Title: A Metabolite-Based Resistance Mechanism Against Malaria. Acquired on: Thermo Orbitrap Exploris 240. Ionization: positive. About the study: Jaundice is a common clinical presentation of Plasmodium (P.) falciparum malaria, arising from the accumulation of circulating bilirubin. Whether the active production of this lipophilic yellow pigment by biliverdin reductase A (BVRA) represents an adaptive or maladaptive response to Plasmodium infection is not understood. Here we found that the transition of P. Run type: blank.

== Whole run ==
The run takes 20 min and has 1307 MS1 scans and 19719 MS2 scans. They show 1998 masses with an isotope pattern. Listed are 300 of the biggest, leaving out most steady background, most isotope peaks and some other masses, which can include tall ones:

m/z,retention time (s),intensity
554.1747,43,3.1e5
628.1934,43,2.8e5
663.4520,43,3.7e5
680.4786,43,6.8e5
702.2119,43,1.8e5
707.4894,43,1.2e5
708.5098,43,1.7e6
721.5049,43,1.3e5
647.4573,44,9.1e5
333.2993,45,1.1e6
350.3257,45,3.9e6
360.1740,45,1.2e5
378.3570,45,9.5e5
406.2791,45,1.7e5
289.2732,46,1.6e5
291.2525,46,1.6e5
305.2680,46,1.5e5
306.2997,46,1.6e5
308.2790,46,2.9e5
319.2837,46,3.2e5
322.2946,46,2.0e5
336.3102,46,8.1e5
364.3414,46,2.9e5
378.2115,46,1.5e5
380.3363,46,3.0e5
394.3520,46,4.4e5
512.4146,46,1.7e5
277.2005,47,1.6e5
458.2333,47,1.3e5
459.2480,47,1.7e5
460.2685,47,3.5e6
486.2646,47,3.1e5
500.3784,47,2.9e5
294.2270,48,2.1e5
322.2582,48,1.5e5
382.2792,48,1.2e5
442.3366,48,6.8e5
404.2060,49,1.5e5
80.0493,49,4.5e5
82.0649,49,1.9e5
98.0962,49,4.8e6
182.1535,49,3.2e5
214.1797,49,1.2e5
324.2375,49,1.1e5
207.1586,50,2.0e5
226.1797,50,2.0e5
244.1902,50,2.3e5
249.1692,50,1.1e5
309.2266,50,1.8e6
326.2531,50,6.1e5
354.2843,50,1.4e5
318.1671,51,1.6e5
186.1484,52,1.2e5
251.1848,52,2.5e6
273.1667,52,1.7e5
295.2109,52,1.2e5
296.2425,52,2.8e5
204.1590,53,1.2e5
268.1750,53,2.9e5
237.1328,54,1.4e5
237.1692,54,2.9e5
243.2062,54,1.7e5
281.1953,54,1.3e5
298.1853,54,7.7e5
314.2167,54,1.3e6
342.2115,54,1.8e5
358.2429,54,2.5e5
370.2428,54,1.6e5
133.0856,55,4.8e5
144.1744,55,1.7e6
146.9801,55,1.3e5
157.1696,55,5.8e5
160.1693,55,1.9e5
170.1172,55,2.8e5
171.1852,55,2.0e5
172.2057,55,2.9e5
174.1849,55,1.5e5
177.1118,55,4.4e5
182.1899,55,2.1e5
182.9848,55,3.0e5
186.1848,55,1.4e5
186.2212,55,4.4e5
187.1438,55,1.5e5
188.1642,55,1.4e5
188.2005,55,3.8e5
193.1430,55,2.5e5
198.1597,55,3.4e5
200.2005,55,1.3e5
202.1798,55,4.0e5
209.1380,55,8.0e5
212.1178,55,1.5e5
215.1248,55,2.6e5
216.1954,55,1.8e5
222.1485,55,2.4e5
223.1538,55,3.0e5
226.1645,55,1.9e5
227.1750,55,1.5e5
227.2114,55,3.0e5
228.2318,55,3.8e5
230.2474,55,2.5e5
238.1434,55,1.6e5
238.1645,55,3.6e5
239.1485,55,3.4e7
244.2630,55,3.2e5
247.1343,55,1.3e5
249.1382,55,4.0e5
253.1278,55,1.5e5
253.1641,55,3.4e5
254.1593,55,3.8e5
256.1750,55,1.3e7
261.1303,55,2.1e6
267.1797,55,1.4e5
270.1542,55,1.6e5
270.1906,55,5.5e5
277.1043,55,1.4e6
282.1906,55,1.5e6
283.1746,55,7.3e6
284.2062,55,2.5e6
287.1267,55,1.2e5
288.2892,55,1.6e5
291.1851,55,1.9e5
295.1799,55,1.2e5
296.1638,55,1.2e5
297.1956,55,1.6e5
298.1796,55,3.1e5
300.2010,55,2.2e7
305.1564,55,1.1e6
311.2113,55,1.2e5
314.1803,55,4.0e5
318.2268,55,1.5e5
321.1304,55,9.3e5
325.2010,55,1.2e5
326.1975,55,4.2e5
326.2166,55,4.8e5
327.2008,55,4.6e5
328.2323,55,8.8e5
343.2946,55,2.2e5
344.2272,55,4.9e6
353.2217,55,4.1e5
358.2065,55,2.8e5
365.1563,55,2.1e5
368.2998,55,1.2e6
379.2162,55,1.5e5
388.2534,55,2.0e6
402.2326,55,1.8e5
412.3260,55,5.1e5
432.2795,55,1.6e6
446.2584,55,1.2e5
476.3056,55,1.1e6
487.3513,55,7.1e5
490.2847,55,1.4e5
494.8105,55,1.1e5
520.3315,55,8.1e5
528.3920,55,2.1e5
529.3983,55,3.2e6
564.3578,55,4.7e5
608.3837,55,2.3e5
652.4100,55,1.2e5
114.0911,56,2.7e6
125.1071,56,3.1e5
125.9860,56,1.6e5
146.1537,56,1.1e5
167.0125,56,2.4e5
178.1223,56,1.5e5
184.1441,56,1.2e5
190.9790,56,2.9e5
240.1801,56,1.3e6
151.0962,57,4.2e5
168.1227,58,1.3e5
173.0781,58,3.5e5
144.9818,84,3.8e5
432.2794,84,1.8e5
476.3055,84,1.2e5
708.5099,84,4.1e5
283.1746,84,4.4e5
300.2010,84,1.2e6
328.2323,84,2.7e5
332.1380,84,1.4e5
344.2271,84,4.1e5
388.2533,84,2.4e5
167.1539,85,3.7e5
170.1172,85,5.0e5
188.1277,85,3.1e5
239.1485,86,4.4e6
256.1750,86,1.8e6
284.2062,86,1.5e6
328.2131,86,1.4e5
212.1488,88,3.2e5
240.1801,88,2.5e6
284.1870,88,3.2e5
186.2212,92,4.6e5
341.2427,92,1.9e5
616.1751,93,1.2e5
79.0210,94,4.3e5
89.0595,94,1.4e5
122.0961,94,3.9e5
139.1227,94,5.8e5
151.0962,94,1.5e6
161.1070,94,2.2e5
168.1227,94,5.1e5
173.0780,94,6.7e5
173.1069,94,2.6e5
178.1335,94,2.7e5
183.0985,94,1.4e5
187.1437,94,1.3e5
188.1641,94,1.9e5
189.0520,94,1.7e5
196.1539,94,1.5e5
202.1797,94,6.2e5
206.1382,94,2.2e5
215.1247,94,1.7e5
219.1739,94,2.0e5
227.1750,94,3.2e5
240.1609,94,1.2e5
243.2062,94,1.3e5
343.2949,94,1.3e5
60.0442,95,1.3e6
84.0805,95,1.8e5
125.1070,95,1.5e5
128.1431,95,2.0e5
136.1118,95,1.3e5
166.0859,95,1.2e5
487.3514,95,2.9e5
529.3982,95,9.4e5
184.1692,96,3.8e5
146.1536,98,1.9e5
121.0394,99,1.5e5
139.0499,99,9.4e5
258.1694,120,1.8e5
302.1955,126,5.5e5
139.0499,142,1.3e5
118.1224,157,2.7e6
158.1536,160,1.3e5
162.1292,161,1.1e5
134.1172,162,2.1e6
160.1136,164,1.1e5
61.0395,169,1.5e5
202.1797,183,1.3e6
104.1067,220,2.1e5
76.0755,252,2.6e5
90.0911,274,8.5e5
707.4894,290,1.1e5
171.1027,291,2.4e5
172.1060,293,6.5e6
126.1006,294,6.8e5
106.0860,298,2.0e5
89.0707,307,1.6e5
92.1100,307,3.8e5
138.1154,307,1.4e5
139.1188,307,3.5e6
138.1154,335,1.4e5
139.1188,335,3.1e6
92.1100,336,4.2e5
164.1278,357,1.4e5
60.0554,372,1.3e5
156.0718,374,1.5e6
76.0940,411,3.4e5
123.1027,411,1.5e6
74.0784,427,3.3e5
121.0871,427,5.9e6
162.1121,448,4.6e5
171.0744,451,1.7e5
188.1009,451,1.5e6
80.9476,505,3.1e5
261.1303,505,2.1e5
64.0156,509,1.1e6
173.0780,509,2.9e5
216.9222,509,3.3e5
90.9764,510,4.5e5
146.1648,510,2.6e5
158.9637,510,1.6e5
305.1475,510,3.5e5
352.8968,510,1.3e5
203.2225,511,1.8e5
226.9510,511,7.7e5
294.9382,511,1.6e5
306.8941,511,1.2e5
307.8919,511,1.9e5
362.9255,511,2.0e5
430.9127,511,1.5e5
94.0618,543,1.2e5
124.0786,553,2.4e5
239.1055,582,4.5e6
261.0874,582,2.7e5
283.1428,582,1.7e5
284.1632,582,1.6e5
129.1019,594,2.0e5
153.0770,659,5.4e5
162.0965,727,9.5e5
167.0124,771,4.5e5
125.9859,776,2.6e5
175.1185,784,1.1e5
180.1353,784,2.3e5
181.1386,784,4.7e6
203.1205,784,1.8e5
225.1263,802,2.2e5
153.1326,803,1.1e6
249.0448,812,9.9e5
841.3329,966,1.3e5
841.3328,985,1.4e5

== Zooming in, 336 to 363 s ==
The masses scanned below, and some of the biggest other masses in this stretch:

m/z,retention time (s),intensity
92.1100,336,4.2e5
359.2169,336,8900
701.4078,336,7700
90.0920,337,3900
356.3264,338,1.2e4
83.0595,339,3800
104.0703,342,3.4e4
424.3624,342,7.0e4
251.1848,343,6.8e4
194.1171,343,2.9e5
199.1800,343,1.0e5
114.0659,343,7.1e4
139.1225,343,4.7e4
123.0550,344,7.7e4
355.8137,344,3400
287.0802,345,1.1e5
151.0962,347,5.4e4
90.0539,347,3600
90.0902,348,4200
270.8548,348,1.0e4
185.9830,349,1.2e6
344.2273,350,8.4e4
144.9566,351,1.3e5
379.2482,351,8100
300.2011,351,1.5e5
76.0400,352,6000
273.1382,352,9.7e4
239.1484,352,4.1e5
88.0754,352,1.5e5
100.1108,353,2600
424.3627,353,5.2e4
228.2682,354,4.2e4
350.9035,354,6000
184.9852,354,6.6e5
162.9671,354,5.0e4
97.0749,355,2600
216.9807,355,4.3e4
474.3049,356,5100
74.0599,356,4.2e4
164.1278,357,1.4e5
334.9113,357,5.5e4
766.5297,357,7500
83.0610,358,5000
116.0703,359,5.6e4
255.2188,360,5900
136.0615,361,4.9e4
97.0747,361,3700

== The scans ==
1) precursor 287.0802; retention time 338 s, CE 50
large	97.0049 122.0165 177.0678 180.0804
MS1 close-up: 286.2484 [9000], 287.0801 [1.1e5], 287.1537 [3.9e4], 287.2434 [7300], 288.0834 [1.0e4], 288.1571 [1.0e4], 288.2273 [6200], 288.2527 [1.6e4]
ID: Ion formula probably C9H21O6P2+. This scan alone may not settle the call.
Chance of each structure for C9H20O6P2 [M+H]+:
0.28 CCC1(COP(C)(=O)OC)COP(C)(=O)OC1
0.72 something else

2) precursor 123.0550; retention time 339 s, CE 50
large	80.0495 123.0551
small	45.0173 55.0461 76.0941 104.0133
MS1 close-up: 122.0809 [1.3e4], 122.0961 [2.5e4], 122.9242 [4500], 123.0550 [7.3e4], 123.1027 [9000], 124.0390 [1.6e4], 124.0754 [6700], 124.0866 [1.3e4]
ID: Mass differences fit HNCO to 80.0495. C6H7N2O+; most likely C6H6N2O as [M+H]+. No structure assigned.

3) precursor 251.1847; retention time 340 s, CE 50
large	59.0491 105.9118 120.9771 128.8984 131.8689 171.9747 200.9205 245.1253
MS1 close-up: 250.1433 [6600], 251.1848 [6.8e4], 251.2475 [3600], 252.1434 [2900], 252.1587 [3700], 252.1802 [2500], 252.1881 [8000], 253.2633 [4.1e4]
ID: Ion formula probably C12H27O5+. This scan alone may not settle the call. Some main peaks are unassigned, so the spectrum may be mixed.

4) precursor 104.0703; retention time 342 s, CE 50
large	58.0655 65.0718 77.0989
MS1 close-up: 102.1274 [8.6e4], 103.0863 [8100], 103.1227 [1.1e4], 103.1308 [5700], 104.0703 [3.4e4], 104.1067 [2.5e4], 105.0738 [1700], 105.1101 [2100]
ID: Mass differences fit CH2O2 to 58.0655. Ion formula probably C4H10NO2+.

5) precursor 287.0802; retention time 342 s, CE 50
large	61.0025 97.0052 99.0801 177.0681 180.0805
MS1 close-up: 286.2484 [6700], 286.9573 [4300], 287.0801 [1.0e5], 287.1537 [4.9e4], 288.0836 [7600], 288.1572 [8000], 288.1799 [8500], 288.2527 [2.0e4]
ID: Ion formula probably C9H21O6P2+. This scan alone may not settle the call.

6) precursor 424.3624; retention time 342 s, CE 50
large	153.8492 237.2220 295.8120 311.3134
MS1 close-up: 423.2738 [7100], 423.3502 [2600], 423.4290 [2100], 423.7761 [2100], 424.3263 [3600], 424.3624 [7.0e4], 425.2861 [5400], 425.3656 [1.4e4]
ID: Ion formula probably C22H50NO6+. This scan alone may not settle the call. Some main peaks are unassigned, so the spectrum may be mixed.

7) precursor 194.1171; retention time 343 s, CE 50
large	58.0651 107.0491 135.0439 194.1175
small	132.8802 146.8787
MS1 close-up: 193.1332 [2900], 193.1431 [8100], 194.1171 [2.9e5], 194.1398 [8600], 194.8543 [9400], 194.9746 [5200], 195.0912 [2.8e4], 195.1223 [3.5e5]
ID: Mass differences fit C3H9N to 135.0439. Formula: undetermined. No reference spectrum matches.

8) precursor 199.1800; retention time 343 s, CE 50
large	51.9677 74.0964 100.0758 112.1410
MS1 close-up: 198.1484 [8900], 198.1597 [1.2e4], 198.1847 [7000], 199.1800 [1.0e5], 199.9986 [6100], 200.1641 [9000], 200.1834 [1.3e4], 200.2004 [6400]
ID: Ion formula probably C11H23N2O+. Likely class: Organic carbonic acids and derivatives.
Chance of each structure for C11H22N2O [M+H]+:
0.26 3-cyclohexyl-1,1-diethylurea, CCN(CC)C(=O)NC1CCCCC1
0.74 something else

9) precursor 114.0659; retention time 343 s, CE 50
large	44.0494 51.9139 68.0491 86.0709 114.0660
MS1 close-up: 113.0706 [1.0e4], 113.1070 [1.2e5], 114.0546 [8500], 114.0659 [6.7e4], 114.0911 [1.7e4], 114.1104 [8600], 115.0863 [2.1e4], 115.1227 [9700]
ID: Mass differences fit CO to 86.0709. Likely Creatinine, CN1CC(=O)NC1=N (C4H7N3O, [M+H]+).
Chance of each structure for C4H7N3O [M+H]+:
0.85 Creatinine, CN1CC(=O)NC1=N
0.15 something else

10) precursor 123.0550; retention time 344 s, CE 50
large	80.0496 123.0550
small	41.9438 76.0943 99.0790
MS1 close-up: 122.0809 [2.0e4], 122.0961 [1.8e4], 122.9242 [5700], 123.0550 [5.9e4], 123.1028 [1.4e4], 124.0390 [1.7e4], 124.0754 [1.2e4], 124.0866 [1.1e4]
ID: Mass differences fit HNCO to 80.0496. C6H7N2O+; most likely C6H6N2O as [M+H]+. No structure assigned.

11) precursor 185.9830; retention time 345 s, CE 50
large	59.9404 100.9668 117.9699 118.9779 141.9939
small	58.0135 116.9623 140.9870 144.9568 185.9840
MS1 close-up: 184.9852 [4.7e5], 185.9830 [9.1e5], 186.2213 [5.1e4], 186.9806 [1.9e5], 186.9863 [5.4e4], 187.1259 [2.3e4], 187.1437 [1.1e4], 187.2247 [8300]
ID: Reads as inorganic or metal-containing ion.

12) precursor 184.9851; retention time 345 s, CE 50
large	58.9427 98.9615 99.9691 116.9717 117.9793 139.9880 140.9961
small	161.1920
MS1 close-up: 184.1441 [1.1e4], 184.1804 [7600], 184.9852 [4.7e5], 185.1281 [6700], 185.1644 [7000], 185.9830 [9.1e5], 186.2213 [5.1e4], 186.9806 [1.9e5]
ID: Reads as inorganic or metal-containing ion.

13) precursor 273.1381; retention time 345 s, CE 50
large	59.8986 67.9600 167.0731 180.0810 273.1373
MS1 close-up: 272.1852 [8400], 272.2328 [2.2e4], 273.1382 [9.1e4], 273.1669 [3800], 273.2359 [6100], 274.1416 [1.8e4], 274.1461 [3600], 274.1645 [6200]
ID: Ion formula probably C19H17N2+.
Chance of each structure for C19H16N2 [M+H]+:
0.18 N,N'-diphenylbenzenecarboximidamide, c1ccc(N=C(Nc2ccccc2)c2ccccc2)cc1
0.06 N-(benzhydrylideneamino)aniline, c1ccc(NN=C(c2ccccc2)c2ccccc2)cc1
0.76 something else

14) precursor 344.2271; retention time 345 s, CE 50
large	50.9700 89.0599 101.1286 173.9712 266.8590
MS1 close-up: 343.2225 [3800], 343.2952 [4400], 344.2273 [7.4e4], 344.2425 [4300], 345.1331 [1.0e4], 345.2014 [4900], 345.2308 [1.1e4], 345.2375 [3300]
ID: Tentatively heptaethylene glycol, OCCOCCOCCOCCOCCOCCOCCO or a related isomer (C14H30O8, [M+NH4]+). Some main peaks are unassigned, so the spectrum may be mixed.

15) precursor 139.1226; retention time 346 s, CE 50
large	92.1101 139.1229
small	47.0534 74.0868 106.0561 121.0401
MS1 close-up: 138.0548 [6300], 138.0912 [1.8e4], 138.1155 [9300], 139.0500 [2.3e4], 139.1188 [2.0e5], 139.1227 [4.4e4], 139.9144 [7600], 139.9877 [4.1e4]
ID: Ion formula probably C8H15N2+. Another ion of the same compound would help confirm this. Some main peaks are unassigned, so the spectrum may be mixed. The spectrum may be mixed.

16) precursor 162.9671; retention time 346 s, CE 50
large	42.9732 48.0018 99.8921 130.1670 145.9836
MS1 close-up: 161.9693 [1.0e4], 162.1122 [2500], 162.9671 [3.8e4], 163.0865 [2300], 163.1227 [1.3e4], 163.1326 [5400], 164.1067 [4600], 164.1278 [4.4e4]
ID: Reads as inorganic or metal-containing ion.

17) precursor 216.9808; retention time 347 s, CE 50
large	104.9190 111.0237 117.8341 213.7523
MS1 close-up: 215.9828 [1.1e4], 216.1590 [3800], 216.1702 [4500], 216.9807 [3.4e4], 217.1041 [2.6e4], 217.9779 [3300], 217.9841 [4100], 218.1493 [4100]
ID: Reads as inorganic or metal-containing ion.

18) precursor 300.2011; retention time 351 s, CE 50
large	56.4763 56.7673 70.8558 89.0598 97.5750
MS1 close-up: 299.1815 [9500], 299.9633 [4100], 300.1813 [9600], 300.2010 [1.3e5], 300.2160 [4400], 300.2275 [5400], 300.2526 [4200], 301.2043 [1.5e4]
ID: Ion formula probably C12H30NO7+. Another ion of the same compound would help confirm this. Some main peaks are unassigned, so the spectrum may be mixed.

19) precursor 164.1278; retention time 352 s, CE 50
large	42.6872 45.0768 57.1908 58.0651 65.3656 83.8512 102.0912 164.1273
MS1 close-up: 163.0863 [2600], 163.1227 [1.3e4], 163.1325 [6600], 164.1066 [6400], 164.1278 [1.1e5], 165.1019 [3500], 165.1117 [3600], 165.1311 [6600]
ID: Fragment formulas: 102.0912 C5H12NO+, 58.0651 C3H8N+. C7H18NO3+; most likely C7H17NO3 as [M+H]+. No structure assigned.

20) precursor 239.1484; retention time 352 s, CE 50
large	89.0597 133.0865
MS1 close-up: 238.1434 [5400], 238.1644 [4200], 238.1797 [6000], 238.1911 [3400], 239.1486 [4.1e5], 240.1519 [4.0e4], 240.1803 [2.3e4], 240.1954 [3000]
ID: The ion is C10H23O6+. This scan alone may not settle the call.
Chance of each structure for C10H22O6 [M+H]+:
0.47 pentaethylene glycol, OCCOCCOCCOCCOCCO
0.53 something else

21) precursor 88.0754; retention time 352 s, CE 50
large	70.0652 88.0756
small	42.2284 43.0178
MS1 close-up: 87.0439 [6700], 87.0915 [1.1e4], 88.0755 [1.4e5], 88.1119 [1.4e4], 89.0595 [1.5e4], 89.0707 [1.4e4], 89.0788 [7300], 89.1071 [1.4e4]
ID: Mass differences fit H2O to 70.0652, C2H7N to 43.0178. Fragment formulas: 70.0652 C4H8N+, 43.0178 C2H3O+. C4H10NO+; most likely C4H9NO as [M+H]+. No structure assigned.
Chance of each structure for C4H9NO [M+H]+:
0.24 Dimethylacetamide, CC(=O)N(C)C
0.07 3-aminobutan-2-one, CC(=O)C(C)N
0.04 pyrrolidin-3-ol, OC1CCNC1
0.03 2-(1-Aziridinyl)ethanol, OCCN1CC1
0.62 something else

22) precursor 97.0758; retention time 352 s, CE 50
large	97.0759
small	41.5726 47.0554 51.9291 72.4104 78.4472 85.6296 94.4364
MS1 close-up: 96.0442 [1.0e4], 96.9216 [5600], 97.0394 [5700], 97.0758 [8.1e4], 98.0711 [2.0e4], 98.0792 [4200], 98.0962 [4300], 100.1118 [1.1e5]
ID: The ion is C5H9N2+. This scan alone may not settle the call.

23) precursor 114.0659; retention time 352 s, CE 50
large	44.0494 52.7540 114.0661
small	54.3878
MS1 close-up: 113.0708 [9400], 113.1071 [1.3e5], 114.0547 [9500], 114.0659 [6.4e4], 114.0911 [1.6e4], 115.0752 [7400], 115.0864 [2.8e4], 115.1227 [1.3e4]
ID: C4H8N3O+; most likely C4H7N3O as [M+H]+. No structure assigned. This scan alone may not settle the call.
Chance of each structure for C4H7N3O [M+H]+:
0.33 Creatinine, CN1CC(=O)NC1=N
0.03 2-amino-1,4-dihydropyrimidin-4-ol, NC1=NC(O)C=CN1
0.64 something else

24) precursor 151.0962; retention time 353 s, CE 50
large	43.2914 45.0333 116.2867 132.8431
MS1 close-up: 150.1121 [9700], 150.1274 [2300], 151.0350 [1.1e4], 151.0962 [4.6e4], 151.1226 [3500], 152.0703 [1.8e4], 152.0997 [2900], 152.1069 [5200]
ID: The ion is C6H15O4+. This scan alone may not settle the call. Some main peaks are unassigned, so the spectrum may be mixed.

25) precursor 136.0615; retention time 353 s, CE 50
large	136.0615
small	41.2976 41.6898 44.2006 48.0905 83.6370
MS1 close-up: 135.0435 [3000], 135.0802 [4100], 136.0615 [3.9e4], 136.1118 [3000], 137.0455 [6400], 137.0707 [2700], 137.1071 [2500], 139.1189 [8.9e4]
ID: The ion is C5H6N5+. This scan alone may not settle the call.

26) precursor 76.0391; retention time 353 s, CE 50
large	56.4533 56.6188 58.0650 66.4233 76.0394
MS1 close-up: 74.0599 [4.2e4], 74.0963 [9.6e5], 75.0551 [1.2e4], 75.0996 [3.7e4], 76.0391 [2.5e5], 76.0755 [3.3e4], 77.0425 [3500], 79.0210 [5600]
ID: The ion is C2H6NO2+. This scan alone may not settle the call.

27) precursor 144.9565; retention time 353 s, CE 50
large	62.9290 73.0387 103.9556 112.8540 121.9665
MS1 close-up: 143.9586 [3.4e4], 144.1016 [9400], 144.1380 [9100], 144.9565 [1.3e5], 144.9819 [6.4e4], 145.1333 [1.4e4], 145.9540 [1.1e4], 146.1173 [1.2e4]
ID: Reads as inorganic or metal-containing ion.

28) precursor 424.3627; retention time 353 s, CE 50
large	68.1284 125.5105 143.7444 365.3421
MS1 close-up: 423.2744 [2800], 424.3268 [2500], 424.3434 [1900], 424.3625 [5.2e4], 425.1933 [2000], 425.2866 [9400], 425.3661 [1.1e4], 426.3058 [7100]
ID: Ion formula probably C22H50NO6+. This scan alone may not settle the call. Some main peaks are unassigned, so the spectrum may be mixed.

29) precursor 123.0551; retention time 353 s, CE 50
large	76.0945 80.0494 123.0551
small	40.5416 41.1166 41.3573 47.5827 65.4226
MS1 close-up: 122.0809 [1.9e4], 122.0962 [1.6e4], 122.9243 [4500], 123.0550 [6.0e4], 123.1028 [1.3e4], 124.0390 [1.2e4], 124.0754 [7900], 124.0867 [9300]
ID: Mass differences fit HNCO to 80.0494. The ion is C6H7N2O+. This scan alone may not settle the call.

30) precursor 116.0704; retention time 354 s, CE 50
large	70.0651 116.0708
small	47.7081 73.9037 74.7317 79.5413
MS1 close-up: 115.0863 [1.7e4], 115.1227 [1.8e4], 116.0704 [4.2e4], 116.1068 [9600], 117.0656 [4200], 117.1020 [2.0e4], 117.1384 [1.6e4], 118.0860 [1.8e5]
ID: Mass differences fit CH2O2 to 70.0651. C5H10NO2+; most likely C5H9NO2 as [M+H]+. No structure assigned. Likely class: Carboxylic acids and derivatives. This scan alone may not settle the call.
Chance of each structure for C5H9NO2 [M+H]+:
0.33 Proline, O=C(O)C1CCCN1
0.67 something else

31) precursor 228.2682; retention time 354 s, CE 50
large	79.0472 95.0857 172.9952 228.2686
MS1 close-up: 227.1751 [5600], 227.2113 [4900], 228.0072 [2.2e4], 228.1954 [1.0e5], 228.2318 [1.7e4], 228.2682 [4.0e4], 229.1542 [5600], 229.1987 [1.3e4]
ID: Ion formula probably C15H34N+. The spectrum may be mixed.

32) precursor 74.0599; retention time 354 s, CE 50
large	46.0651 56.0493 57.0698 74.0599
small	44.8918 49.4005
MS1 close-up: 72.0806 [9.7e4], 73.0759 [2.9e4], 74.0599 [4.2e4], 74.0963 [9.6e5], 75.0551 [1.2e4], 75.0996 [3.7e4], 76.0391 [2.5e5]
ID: Mass differences fit CO to 46.0651. Assigned product ions: 56.0493 C3H6N+, 46.0651 C2H8N+. C3H8NO+; most likely C3H7NO as [M+H]+. No structure assigned. The spectrum may be mixed.
Chance of each structure for C3H7NO [M+H]+:
0.49 Dimethylformamide, CN(C)C=O
0.11 N-Methylacetamide, CNC(C)=O
0.40 something else

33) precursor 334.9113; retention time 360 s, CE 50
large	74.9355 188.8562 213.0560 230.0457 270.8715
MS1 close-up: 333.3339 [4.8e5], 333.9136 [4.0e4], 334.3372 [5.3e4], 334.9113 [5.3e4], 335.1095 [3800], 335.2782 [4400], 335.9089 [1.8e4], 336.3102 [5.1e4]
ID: Reads as inorganic or metal-containing ion.

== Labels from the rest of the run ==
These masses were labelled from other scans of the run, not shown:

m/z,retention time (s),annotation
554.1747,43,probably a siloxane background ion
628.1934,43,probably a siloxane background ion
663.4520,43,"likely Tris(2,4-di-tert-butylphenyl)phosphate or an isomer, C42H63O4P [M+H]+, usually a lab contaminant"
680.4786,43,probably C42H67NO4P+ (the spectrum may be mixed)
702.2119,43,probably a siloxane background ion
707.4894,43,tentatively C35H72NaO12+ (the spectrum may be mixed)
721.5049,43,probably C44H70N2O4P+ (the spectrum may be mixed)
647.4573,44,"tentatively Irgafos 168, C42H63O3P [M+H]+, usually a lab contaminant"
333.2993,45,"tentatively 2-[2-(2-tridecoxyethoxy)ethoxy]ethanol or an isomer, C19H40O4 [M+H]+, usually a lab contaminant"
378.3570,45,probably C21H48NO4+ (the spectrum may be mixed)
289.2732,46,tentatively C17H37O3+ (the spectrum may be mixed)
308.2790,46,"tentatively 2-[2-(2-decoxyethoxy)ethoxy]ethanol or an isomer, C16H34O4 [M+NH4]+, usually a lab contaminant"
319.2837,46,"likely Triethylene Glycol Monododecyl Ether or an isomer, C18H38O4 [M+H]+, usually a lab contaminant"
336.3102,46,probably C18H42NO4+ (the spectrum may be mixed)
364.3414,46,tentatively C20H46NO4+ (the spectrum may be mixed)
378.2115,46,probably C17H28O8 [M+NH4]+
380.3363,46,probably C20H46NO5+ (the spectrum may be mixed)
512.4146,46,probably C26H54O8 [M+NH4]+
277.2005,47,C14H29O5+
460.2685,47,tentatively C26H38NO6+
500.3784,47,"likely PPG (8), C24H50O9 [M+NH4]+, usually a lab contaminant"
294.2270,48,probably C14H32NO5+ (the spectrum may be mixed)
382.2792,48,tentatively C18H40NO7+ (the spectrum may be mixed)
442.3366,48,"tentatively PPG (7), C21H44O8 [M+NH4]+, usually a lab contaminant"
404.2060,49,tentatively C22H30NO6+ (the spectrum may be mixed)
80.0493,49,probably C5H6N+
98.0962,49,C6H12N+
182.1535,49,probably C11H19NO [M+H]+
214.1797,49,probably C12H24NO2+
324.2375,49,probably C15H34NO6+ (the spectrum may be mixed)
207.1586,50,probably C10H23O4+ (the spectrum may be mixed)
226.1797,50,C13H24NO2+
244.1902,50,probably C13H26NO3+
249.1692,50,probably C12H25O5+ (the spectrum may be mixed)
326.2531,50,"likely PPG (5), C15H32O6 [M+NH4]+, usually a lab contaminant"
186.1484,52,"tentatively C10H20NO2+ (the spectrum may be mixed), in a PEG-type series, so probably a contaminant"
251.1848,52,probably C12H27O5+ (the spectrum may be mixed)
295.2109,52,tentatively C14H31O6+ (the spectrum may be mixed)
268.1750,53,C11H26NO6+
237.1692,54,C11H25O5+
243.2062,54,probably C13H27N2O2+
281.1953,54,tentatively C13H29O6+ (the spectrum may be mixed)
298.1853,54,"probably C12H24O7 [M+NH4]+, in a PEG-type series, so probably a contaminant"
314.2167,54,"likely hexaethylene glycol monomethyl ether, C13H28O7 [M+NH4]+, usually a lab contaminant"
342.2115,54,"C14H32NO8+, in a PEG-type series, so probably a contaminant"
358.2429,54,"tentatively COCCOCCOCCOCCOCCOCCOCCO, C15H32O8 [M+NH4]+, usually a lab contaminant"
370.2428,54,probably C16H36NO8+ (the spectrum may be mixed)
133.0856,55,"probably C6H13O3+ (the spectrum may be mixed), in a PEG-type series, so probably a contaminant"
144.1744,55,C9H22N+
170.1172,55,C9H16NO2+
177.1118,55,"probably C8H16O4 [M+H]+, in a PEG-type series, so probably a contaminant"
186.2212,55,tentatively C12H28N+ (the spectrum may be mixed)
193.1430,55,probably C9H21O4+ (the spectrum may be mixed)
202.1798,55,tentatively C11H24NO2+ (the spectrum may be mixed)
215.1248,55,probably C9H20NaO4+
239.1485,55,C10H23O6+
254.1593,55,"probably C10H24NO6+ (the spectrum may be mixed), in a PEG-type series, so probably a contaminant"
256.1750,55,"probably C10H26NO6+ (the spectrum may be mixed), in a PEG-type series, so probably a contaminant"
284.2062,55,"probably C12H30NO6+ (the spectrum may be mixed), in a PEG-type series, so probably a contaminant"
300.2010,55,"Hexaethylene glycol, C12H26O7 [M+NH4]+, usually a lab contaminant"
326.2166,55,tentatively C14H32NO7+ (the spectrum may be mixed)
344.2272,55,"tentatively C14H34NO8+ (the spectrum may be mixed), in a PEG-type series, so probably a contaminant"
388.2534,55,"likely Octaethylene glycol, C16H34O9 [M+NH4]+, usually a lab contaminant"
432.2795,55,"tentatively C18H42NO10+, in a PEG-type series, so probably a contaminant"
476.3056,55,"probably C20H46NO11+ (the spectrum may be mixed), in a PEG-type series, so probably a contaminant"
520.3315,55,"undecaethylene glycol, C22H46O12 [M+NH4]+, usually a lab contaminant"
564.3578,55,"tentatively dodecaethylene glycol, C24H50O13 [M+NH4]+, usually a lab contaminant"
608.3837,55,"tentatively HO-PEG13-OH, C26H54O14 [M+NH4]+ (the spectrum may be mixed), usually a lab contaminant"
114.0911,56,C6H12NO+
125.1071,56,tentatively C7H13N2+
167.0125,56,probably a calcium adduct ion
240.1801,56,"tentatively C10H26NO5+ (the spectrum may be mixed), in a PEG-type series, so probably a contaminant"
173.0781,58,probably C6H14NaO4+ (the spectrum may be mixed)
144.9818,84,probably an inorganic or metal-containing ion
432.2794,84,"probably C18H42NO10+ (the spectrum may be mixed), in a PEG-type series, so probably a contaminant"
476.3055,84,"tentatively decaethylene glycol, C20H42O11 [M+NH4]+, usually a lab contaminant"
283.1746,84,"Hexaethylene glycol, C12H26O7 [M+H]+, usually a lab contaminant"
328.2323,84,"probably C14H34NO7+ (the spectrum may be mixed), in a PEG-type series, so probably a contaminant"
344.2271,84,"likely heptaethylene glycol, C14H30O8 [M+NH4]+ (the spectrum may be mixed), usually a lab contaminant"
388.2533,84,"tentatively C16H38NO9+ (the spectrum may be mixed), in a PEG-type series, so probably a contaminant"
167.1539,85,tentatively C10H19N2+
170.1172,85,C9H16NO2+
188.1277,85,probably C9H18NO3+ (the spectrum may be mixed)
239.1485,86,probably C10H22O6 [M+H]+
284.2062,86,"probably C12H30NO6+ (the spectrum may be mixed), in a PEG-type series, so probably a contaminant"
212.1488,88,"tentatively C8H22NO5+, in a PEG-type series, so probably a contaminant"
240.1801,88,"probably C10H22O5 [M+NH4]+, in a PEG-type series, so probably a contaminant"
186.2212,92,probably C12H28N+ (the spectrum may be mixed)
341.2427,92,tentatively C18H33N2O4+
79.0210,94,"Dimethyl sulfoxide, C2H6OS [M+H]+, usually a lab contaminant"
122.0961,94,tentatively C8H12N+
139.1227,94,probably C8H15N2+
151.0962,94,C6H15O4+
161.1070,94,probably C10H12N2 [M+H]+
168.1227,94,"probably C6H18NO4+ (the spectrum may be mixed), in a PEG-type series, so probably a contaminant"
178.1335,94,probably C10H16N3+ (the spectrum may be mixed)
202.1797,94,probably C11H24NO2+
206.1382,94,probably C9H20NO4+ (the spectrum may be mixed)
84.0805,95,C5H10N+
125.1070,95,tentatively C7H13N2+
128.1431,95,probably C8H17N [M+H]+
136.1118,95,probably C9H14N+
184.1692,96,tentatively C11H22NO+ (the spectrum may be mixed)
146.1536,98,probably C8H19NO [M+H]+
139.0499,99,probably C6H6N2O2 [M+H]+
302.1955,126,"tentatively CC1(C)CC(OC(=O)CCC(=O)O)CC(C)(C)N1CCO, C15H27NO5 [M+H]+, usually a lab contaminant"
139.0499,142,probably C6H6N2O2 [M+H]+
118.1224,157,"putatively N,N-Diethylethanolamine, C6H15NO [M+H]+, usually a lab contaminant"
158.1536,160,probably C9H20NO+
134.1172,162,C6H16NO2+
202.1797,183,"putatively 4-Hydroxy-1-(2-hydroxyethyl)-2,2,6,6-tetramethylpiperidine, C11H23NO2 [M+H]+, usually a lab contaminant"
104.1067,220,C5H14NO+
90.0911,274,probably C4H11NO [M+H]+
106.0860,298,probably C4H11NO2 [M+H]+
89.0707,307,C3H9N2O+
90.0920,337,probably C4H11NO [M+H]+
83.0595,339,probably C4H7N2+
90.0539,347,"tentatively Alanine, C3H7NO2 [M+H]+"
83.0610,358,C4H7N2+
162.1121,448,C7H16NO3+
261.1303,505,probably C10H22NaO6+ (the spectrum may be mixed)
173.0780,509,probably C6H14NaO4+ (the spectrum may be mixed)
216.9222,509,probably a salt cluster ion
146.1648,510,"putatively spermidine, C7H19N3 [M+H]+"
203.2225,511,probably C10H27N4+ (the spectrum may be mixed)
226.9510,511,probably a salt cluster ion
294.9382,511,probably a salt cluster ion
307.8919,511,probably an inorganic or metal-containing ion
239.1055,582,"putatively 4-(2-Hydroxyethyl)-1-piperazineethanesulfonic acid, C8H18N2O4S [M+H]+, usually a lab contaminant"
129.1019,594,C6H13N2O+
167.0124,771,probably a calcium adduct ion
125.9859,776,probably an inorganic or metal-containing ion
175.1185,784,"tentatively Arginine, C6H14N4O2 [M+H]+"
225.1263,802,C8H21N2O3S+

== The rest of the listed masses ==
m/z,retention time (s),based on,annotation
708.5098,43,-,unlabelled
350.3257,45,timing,"probably [M+NH4]+ of the molecule that gives 333.2993 (tentatively 2-[2-(2-tridecoxyethoxy)ethoxy]ethanol or an isomer), usually a lab contaminant"
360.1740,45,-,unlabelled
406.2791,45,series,"probably a PEG-type polymer or detergent, one of a series with steps of C2H4O"
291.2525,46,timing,"probably [M+H]+ of the molecule that gives 308.2790 (tentatively 2-[2-(2-decoxyethoxy)ethoxy]ethanol or an isomer), usually a lab contaminant"
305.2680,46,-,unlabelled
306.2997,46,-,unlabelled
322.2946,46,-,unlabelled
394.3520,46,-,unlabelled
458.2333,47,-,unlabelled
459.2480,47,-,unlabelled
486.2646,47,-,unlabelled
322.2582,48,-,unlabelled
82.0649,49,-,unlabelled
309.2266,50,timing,"probably [M+H]+ of the molecule that gives 326.2531 (likely PPG (5)), usually a lab contaminant"
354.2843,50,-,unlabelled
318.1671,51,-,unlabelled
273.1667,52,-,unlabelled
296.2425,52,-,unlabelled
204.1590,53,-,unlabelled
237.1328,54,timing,"probably [M+H]+ of the molecule that gives 254.1593 (C10H20O6), in a PEG-type series, so probably a contaminant"
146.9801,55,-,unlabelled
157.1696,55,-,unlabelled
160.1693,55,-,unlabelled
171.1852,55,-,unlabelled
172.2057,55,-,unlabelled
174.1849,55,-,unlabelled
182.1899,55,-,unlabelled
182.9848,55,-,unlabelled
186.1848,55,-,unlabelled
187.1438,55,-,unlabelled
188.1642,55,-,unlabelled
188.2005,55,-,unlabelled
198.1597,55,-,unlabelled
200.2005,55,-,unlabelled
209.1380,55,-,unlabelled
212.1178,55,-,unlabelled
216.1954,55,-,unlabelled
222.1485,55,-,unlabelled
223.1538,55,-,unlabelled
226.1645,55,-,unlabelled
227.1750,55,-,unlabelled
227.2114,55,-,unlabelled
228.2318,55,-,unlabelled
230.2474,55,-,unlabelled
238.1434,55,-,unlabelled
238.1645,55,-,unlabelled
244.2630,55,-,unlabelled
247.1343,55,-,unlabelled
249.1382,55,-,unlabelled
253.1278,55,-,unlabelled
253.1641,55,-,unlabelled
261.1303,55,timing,probably [M+Na]+ of the molecule that gives 239.1485 (C10H22O6)
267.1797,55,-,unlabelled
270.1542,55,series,"probably a PEG-type polymer or detergent, one of a series with steps of C2H4O"
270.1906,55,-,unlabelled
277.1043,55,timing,probably [M+K]+ of the molecule that gives 239.1485 (C10H22O6)
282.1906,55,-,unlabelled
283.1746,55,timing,"probably [M+H]+ of the molecule that gives 300.2010 (Hexaethylene glycol), usually a lab contaminant"
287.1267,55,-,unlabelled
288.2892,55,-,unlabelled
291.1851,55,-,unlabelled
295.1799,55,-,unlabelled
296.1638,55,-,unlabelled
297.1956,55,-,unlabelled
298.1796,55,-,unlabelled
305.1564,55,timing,"probably [M+Na]+ of the molecule that gives 300.2010 (Hexaethylene glycol), usually a lab contaminant"
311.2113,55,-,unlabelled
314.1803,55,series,"probably a PEG-type polymer or detergent, one of a series with steps of C2H4O"
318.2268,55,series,"probably a PEG-type polymer or detergent, one of a series with steps of C2H4O"
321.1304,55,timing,"probably [M+K]+ of the molecule that gives 300.2010 (Hexaethylene glycol), usually a lab contaminant"
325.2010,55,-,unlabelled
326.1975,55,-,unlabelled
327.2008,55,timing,"probably [M+H]+ of the molecule that gives 344.2272 (tentatively C14H30O8), in a PEG-type series, so probably a contaminant"
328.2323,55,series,"probably a PEG-type polymer or detergent, one of a series with steps of C2H4O"
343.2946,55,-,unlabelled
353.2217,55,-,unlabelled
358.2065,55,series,"probably a PEG-type polymer or detergent, one of a series with steps of C2H4O"
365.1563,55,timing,"probably [M+K]+ of the molecule that gives 344.2272 (tentatively C14H30O8), in a PEG-type series, so probably a contaminant"
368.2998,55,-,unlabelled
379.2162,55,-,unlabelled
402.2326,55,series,"probably a PEG-type polymer or detergent, one of a series with steps of C2H4O"
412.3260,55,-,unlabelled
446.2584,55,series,"probably a PEG-type polymer or detergent, one of a series with steps of C2H4O"
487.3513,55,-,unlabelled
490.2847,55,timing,"probably [2M+NH4]+ of the molecule that gives 254.1593 (C10H20O6), in a PEG-type series, so probably a contaminant"
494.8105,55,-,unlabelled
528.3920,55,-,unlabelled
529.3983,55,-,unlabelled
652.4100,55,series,"probably a PEG-type polymer or detergent, one of a series with steps of C2H4O"
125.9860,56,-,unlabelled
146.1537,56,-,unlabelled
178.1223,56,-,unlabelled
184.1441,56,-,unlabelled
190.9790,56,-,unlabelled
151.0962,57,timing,probably [M+H]+ of the molecule that gives 173.0781 (C6H14O4)
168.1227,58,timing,probably [M+NH4]+ of the molecule that gives 173.0781 (C6H14O4)
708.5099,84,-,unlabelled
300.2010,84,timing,"probably [M+NH4]+ of the molecule that gives 283.1746 (Hexaethylene glycol), usually a lab contaminant"
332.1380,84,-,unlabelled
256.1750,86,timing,probably [M+NH4]+ of the molecule that gives 239.1485 (C10H22O6)
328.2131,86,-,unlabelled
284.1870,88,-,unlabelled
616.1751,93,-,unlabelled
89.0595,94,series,"probably a PEG-type polymer or detergent, one of a series with steps of C2H4O"
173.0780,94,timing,probably [M+Na]+ of the molecule that gives 151.0962 (C6H14O4)
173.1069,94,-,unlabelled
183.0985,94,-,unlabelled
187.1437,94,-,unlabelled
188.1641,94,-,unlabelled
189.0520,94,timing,probably [M+K]+ of the molecule that gives 151.0962 (C6H14O4)
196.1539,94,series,"probably a PEG-type polymer or detergent, one of a series with steps of C2H4O"
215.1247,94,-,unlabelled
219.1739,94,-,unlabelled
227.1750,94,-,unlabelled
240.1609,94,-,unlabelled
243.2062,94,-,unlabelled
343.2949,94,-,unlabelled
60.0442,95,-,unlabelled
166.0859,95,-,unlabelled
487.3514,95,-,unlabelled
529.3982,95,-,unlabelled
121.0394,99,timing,probably [M+H-H2O]+ of the molecule that gives 139.0499 (C6H6N2O2)
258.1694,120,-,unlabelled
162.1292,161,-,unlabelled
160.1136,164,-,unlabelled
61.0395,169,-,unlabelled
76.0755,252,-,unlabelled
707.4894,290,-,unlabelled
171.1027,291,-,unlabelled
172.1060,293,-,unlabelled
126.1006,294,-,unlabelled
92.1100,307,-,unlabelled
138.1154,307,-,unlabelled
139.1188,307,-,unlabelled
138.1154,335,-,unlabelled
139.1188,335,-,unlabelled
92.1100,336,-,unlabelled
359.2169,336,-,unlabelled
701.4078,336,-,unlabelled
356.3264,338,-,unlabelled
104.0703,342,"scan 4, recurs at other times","tentatively C4H10NO2+ (perhaps background, or a peak's tail)"
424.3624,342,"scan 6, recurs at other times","tentatively C22H50NO6+ (the spectrum may be mixed) (perhaps background, or a peak's tail)"
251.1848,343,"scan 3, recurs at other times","tentatively C12H27O5+ (the spectrum may be mixed) (perhaps background, or a peak's tail)"
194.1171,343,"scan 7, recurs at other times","unlabelled (perhaps background, or a peak's tail)"
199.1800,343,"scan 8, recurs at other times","tentatively C11H23N2O+ (perhaps background, or a peak's tail)"
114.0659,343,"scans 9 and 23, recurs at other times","likely Creatinine, C4H7N3O [M+H]+ (perhaps background, or a peak's tail)"
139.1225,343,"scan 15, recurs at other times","tentatively C8H15N2+ (the spectrum may be mixed) (perhaps background, or a peak's tail)"
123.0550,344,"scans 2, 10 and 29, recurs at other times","probably C6H6N2O [M+H]+ (perhaps background, or a peak's tail)"
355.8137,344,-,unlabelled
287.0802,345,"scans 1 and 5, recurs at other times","tentatively C9H21O6P2+ (perhaps background, or a peak's tail)"
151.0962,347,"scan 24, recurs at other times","probably C6H15O4+ (the spectrum may be mixed) (perhaps background, or a peak's tail)"
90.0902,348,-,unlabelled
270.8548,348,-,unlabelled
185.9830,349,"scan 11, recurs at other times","probably an inorganic or metal-containing ion (perhaps background, or a peak's tail)"
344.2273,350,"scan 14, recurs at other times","tentatively heptaethylene glycol or an isomer, C14H30O8 [M+NH4]+ (the spectrum may be mixed), usually a lab contaminant (perhaps background, or a peak's tail)"
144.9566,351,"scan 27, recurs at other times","probably an inorganic or metal-containing ion (perhaps background, or a peak's tail)"
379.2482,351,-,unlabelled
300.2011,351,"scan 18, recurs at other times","tentatively C12H30NO7+ (the spectrum may be mixed) (perhaps background, or a peak's tail)"
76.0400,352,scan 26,probably C2H6NO2+
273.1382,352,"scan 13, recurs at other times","tentatively C19H17N2+ (perhaps background, or a peak's tail)"
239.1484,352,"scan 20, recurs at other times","probably C10H23O6+ (perhaps background, or a peak's tail)"
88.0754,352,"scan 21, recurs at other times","probably C4H9NO [M+H]+ (perhaps background, or a peak's tail)"
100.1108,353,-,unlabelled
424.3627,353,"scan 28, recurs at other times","tentatively C22H50NO6+ (the spectrum may be mixed) (perhaps background, or a peak's tail)"
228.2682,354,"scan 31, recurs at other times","tentatively C15H34N+ (the spectrum may be mixed) (perhaps background, or a peak's tail)"
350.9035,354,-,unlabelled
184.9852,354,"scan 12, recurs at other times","probably an inorganic or metal-containing ion (perhaps background, or a peak's tail)"
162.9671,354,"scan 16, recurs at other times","probably an inorganic or metal-containing ion (perhaps background, or a peak's tail)"
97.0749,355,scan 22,probably C5H9N2+
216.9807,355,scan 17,probably an inorganic or metal-containing ion
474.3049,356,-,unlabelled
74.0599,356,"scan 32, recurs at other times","probably C3H7NO [M+H]+ (the spectrum may be mixed) (perhaps background, or a peak's tail)"
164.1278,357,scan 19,probably C7H17NO3 [M+H]+
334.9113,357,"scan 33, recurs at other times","probably an inorganic or metal-containing ion (perhaps background, or a peak's tail)"
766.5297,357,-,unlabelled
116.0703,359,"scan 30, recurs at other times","probably C5H9NO2 [M+H]+ (perhaps background, or a peak's tail)"
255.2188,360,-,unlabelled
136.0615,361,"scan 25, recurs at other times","probably C5H6N5+ (perhaps background, or a peak's tail)"
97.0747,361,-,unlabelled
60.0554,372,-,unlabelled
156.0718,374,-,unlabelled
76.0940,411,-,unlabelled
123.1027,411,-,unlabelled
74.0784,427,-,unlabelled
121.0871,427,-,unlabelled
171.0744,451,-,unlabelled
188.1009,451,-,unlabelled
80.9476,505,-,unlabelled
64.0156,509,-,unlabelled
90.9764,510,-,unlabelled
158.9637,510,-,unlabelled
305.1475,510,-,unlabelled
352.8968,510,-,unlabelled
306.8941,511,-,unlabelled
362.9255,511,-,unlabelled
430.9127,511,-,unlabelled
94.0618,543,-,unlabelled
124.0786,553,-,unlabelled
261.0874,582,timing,"probably [M+Na]+ of the molecule that gives 239.1055 (C8H18N2O4S), usually a lab contaminant"
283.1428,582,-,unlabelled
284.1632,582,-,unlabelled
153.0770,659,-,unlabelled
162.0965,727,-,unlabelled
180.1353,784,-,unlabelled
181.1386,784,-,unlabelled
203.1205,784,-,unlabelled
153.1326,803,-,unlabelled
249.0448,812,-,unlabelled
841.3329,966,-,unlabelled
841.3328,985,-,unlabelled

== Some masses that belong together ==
- At 45 s, 2 masses probably come from one molecule, tentatively 2-[2-(2-tridecoxyethoxy)ethoxy]ethanol or an isomer (C19H40O4), usually a lab contaminant: 333.2993 [M+H]+ and 350.3257 [M+NH4]+.
- At 46 s, 2 masses probably come from one molecule, tentatively 2-[2-(2-decoxyethoxy)ethoxy]ethanol or an isomer (C16H34O4), usually a lab contaminant: 308.2790 [M+NH4]+ and 291.2525 [M+H]+.
- At 50 s, 2 masses probably come from one molecule, likely PPG (5) (C15H32O6), usually a lab contaminant: 326.2531 [M+NH4]+ and 309.2266 [M+H]+.
- At 55 s, 4 masses probably come from one molecule, Hexaethylene glycol (C12H26O7), usually a lab contaminant: 300.2010 [M+NH4]+, 283.1746 [M+H]+, 305.1564 [M+Na]+ and 321.1304 [M+K]+.
- At 55 s, 3 masses probably come from one molecule, C10H22O6: 239.1485 [M+H]+, 261.1303 [M+Na]+ and 277.1043 [M+K]+.
- At 55 s, 3 masses probably come from one molecule, C14H30O8, in a PEG-type series, so probably a contaminant: 344.2272 [M+NH4]+, 327.2008 [M+H]+ and 365.1563 [M+K]+.
- At 55 s, 3 masses probably come from one molecule, C10H20O6, in a PEG-type series, so probably a contaminant: 254.1593 [M+NH4]+, 237.1328 [M+H]+ and 490.2847 [2M+NH4]+.
- At 58 s, 3 masses probably come from one molecule, C6H14O4: 173.0781 [M+Na]+, 151.0962 [M+H]+ and 168.1227 [M+NH4]+.
- At 84 s, 2 masses probably come from one molecule, Hexaethylene glycol (C12H26O7), usually a lab contaminant: 283.1746 [M+H]+ and 300.2010 [M+NH4]+.
- At 86 s, 2 masses probably come from one molecule, C10H22O6: 239.1485 [M+H]+ and 256.1750 [M+NH4]+.
- At 94 s, 3 masses probably come from one molecule, C6H14O4: 151.0962 [M+H]+, 173.0780 [M+Na]+ and 189.0520 [M+K]+.
- At 99 s, 2 masses probably come from one molecule, C6H6N2O2: 139.0499 [M+H]+ and 121.0394 [M+H-H2O]+.
- At 582 s, 2 masses probably come from one molecule, putatively 4-(2-Hydroxyethyl)-1-piperazineethanesulfonic acid (C8H18N2O4S), usually a lab contaminant: 239.1055 [M+H]+ and 261.0874 [M+Na]+.